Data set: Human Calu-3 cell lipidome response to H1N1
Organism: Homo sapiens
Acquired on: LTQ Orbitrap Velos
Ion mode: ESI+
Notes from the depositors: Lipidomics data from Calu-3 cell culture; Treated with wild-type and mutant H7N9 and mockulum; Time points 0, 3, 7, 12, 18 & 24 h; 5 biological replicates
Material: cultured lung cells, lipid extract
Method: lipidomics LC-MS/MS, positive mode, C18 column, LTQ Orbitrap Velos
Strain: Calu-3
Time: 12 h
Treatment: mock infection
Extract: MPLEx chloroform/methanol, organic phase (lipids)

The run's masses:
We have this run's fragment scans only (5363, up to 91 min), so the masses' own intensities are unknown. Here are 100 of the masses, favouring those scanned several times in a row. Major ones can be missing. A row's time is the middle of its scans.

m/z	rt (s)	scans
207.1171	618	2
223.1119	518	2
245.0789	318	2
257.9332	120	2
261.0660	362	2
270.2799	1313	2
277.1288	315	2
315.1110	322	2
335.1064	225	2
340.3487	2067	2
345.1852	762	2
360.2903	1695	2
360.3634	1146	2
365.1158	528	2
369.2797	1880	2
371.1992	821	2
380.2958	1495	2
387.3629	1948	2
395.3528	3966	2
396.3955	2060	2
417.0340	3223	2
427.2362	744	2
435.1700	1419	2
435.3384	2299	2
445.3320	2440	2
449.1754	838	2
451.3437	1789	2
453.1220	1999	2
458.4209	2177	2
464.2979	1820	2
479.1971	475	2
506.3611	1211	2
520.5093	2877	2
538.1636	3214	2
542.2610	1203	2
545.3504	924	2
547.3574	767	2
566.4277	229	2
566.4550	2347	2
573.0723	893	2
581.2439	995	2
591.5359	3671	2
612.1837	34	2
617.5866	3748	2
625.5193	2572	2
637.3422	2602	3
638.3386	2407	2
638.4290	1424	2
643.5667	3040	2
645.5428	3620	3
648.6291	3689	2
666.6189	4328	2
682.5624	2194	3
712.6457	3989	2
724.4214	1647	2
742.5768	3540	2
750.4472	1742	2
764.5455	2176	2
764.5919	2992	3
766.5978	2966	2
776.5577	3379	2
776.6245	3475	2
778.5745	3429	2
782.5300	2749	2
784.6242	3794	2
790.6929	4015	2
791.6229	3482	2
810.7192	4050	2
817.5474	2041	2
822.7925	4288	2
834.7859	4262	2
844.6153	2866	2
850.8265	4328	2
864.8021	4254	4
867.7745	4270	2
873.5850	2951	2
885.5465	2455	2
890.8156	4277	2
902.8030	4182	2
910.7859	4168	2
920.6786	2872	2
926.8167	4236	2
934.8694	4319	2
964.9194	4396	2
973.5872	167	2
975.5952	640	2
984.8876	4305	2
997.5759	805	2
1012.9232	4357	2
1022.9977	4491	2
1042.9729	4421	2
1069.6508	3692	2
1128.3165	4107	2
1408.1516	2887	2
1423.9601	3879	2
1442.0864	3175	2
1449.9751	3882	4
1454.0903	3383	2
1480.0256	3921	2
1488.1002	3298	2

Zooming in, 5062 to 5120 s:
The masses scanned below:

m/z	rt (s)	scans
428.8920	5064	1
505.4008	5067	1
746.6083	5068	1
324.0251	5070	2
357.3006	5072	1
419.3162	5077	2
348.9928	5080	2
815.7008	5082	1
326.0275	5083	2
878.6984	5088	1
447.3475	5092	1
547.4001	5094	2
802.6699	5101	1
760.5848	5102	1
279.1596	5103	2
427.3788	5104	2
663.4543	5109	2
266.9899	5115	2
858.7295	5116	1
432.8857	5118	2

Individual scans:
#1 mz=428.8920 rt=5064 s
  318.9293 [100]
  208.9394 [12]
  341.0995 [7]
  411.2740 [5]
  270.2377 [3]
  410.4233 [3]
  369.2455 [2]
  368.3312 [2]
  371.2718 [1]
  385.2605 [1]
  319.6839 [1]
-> Ion formula C9H16Cl6O4P+; adduct and structure open. This scan alone may not settle the call. Much of the strong signal is not assigned to this ion.

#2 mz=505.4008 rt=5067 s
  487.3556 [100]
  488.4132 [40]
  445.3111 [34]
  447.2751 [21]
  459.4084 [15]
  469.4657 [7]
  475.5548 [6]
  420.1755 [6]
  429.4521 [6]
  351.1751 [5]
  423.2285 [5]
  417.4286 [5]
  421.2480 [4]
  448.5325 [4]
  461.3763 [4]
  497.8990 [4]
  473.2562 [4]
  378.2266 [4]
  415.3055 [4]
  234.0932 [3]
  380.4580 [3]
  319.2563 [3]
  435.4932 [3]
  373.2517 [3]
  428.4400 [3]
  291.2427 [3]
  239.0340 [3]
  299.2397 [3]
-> Best ion formula, uncertain: C30H53N2O4+. This scan alone may not settle the call.

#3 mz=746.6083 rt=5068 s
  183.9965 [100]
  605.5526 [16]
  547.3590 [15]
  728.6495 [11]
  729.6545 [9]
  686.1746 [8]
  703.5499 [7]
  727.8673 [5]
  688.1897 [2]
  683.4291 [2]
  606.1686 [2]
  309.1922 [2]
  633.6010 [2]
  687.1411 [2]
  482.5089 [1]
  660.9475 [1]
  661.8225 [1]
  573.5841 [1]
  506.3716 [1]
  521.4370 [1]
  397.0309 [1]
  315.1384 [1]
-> Best ion formula, uncertain: C42H85NO7P+. This scan alone may not settle the call.

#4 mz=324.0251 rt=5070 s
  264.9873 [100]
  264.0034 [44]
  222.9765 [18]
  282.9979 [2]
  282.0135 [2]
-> Neutral losses: C2H4O2 to 264.0034. Tentative formulas, best first: C8H16KNO8P+, score 0.32. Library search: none.

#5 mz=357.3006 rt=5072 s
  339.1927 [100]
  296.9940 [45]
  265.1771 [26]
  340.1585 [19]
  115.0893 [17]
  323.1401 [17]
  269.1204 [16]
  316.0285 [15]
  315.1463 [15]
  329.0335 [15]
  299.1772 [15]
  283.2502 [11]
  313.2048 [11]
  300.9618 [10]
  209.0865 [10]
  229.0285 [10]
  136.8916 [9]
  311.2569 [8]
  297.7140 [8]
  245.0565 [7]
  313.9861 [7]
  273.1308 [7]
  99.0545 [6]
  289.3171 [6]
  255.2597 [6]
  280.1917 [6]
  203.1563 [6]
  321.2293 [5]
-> Best ion formula, uncertain: C21H41O4+. This scan alone may not settle the call.

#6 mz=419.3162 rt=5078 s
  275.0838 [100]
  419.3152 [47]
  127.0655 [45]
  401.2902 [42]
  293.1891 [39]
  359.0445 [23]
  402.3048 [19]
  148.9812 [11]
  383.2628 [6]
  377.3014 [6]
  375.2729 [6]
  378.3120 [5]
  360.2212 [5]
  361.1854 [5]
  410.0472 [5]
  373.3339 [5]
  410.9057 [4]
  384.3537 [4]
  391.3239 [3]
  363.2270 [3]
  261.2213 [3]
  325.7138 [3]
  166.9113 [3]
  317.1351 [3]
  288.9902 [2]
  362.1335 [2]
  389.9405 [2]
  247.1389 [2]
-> Best ion formula, uncertain: C26H43O4+. This scan alone may not settle the call. Much of the strong signal is not assigned to this ion.

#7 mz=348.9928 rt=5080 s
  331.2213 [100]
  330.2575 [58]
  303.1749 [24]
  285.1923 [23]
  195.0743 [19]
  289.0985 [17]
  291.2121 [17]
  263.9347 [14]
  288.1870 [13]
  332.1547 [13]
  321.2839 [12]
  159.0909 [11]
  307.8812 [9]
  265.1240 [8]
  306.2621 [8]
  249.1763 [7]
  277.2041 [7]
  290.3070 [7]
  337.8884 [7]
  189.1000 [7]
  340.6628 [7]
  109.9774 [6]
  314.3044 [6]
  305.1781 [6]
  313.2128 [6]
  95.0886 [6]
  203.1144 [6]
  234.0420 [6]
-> Likely inorganic or metal-containing ion. This scan alone may not settle the call.

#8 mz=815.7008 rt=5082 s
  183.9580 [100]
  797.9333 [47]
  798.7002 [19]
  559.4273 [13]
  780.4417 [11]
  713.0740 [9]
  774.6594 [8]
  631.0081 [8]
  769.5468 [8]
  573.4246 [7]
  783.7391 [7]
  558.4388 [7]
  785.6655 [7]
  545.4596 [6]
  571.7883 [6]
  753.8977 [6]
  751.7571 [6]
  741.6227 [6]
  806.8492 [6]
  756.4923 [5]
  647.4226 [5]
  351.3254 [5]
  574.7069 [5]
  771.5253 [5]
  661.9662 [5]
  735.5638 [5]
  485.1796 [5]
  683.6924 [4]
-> Best ion formula, uncertain: C47H96N2O6P+.

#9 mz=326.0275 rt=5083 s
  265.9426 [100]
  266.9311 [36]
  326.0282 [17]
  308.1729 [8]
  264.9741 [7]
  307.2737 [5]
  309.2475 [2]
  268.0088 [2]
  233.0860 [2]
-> Likely inorganic or metal-containing ion. This scan alone may not settle the call.

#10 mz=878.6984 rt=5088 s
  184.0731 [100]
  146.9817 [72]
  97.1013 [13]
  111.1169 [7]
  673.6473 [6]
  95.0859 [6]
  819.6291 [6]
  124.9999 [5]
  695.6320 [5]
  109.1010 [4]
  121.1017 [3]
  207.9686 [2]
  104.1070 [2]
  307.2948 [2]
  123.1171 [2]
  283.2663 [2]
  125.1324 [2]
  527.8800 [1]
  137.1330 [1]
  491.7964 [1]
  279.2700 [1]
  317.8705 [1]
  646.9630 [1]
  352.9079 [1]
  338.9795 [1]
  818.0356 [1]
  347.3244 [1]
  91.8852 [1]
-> Fragments with one fitting formula: 111.1169 C8H15+, 97.1013 C7H13+, 95.0859 C7H11+. No formula scored well. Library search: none.

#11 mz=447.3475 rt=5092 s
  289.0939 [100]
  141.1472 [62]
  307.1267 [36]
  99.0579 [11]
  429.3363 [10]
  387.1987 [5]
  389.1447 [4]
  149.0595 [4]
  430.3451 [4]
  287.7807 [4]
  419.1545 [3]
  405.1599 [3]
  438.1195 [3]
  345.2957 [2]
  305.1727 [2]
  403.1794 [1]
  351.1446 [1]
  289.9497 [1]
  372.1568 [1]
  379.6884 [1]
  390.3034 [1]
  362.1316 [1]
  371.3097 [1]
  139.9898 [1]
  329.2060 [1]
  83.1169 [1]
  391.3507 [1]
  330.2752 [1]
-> Best ion formula, uncertain: C28H47O4+. Much of the strong signal is not assigned to this ion.

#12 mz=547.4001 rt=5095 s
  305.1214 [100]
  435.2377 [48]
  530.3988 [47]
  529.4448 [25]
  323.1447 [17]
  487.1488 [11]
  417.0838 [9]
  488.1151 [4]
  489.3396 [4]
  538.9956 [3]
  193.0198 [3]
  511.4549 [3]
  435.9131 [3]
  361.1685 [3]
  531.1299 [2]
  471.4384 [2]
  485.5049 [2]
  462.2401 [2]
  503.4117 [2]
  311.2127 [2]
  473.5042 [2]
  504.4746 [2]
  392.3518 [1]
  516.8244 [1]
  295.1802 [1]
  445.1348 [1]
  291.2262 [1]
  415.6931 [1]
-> Ion formula C33H55O6+; adduct and structure open. This scan alone may not settle the call. Much of the strong signal is not assigned to this ion.

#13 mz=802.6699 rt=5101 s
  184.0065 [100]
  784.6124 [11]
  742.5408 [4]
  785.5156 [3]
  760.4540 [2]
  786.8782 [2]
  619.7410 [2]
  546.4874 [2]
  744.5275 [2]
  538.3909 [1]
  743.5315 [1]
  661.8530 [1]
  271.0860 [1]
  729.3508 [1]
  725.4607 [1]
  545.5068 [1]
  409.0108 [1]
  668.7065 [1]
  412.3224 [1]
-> Best ion formula, uncertain: C46H93NO7P+. This scan alone may not settle the call.

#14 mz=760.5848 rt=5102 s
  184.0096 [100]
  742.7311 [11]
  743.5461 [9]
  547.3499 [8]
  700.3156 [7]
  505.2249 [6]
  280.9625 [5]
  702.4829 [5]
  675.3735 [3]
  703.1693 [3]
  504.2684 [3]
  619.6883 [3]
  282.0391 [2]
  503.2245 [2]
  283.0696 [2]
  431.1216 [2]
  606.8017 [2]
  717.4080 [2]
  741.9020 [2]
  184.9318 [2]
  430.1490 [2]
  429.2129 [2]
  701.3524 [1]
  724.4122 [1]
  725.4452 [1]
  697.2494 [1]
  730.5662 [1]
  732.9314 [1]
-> Ion formula C42H83NO8P+; adduct and structure open.

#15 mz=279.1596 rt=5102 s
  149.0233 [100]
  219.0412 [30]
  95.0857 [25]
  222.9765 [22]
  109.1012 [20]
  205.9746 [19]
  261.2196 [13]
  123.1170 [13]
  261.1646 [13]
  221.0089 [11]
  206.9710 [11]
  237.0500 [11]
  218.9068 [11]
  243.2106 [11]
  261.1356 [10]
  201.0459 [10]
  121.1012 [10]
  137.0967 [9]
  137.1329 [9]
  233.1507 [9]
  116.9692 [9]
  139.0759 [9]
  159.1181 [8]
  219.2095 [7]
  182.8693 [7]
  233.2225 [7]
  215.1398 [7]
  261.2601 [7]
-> Likely formula C16H22O4 ([M+H]+, ion C16H23O4+).

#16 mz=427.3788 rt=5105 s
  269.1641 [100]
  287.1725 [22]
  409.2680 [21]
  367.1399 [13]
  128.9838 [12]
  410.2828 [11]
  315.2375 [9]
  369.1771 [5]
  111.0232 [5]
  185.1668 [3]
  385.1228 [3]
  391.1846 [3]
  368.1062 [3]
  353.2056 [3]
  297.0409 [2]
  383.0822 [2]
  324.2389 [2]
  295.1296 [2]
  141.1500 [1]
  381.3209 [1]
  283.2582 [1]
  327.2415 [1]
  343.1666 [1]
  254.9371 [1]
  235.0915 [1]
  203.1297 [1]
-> Ion formula C26H51O4+; adduct and structure open. This scan alone may not settle the call. Much of the strong signal is not assigned to this ion.

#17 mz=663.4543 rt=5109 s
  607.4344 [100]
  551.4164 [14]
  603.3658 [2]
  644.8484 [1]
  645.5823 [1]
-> Ion formula C42H64O4P+; adduct and structure open. This scan alone may not settle the call. Much of the strong signal is not assigned to this ion.

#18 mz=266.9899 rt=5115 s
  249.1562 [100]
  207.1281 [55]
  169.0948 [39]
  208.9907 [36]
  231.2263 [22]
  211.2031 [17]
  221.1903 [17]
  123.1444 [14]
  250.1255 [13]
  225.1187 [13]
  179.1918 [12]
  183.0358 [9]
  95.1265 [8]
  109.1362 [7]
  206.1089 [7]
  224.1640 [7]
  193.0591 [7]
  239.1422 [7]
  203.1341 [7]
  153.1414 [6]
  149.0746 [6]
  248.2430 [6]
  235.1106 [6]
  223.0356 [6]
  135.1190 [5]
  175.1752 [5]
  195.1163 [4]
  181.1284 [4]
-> Likely inorganic or metal-containing ion. This scan alone may not settle the call.

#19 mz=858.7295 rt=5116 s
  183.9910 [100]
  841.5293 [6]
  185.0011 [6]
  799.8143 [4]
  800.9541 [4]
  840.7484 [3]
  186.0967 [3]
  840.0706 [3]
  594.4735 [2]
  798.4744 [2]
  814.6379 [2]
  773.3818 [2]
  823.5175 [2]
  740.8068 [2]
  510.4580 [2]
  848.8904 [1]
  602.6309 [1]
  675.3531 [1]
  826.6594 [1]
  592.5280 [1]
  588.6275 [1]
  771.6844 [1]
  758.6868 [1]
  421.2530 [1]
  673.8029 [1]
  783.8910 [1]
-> Best ion formula, uncertain: C50H101NO7P+. Another ion of the same compound would help confirm this.

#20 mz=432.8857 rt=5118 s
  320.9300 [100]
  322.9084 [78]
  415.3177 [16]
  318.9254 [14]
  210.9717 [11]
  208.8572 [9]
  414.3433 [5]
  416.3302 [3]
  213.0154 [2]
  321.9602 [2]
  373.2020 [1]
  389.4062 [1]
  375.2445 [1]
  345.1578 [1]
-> Likely inorganic or metal-containing ion. This scan alone may not settle the call.

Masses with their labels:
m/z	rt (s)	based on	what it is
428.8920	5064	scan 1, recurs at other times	probably C9H16Cl6O4P+ (the spectrum may be mixed) (perhaps background, or a peak's tail)
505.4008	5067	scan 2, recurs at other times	tentatively C30H53N2O4+ (perhaps background, or a peak's tail)
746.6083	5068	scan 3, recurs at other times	tentatively C42H85NO7P+ (perhaps background, or a peak's tail)
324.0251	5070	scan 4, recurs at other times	unassigned (perhaps background, or a peak's tail)
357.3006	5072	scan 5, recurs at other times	tentatively C21H41O4+ (perhaps background, or a peak's tail)
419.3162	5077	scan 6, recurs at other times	tentatively C26H43O4+ (the spectrum may be mixed) (perhaps background, or a peak's tail)
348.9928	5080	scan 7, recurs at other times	probably an inorganic or metal-containing ion (perhaps background, or a peak's tail)
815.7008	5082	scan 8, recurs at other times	tentatively C47H96N2O6P+ (perhaps background, or a peak's tail)
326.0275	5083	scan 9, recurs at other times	probably an inorganic or metal-containing ion (perhaps background, or a peak's tail)
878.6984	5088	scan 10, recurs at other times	unassigned (perhaps background, or a peak's tail)
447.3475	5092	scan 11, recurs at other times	tentatively C28H47O4+ (the spectrum may be mixed) (perhaps background, or a peak's tail)
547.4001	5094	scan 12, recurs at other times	probably C33H55O6+ (the spectrum may be mixed) (perhaps background, or a peak's tail)
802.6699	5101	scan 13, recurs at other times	tentatively C46H93NO7P+ (perhaps background, or a peak's tail)
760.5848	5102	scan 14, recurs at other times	probably C42H83NO8P+ (perhaps background, or a peak's tail)
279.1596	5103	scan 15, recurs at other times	probably C16H22O4 [M+H]+ (perhaps background, or a peak's tail)
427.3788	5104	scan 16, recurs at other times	probably C26H51O4+ (the spectrum may be mixed) (perhaps background, or a peak's tail)
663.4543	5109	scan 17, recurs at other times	probably C42H64O4P+ (the spectrum may be mixed) (perhaps background, or a peak's tail)
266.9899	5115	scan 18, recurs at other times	probably an inorganic or metal-containing ion (perhaps background, or a peak's tail)
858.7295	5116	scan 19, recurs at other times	tentatively C50H101NO7P+ (perhaps background, or a peak's tail)
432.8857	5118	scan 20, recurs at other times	probably an inorganic or metal-containing ion (perhaps background, or a peak's tail)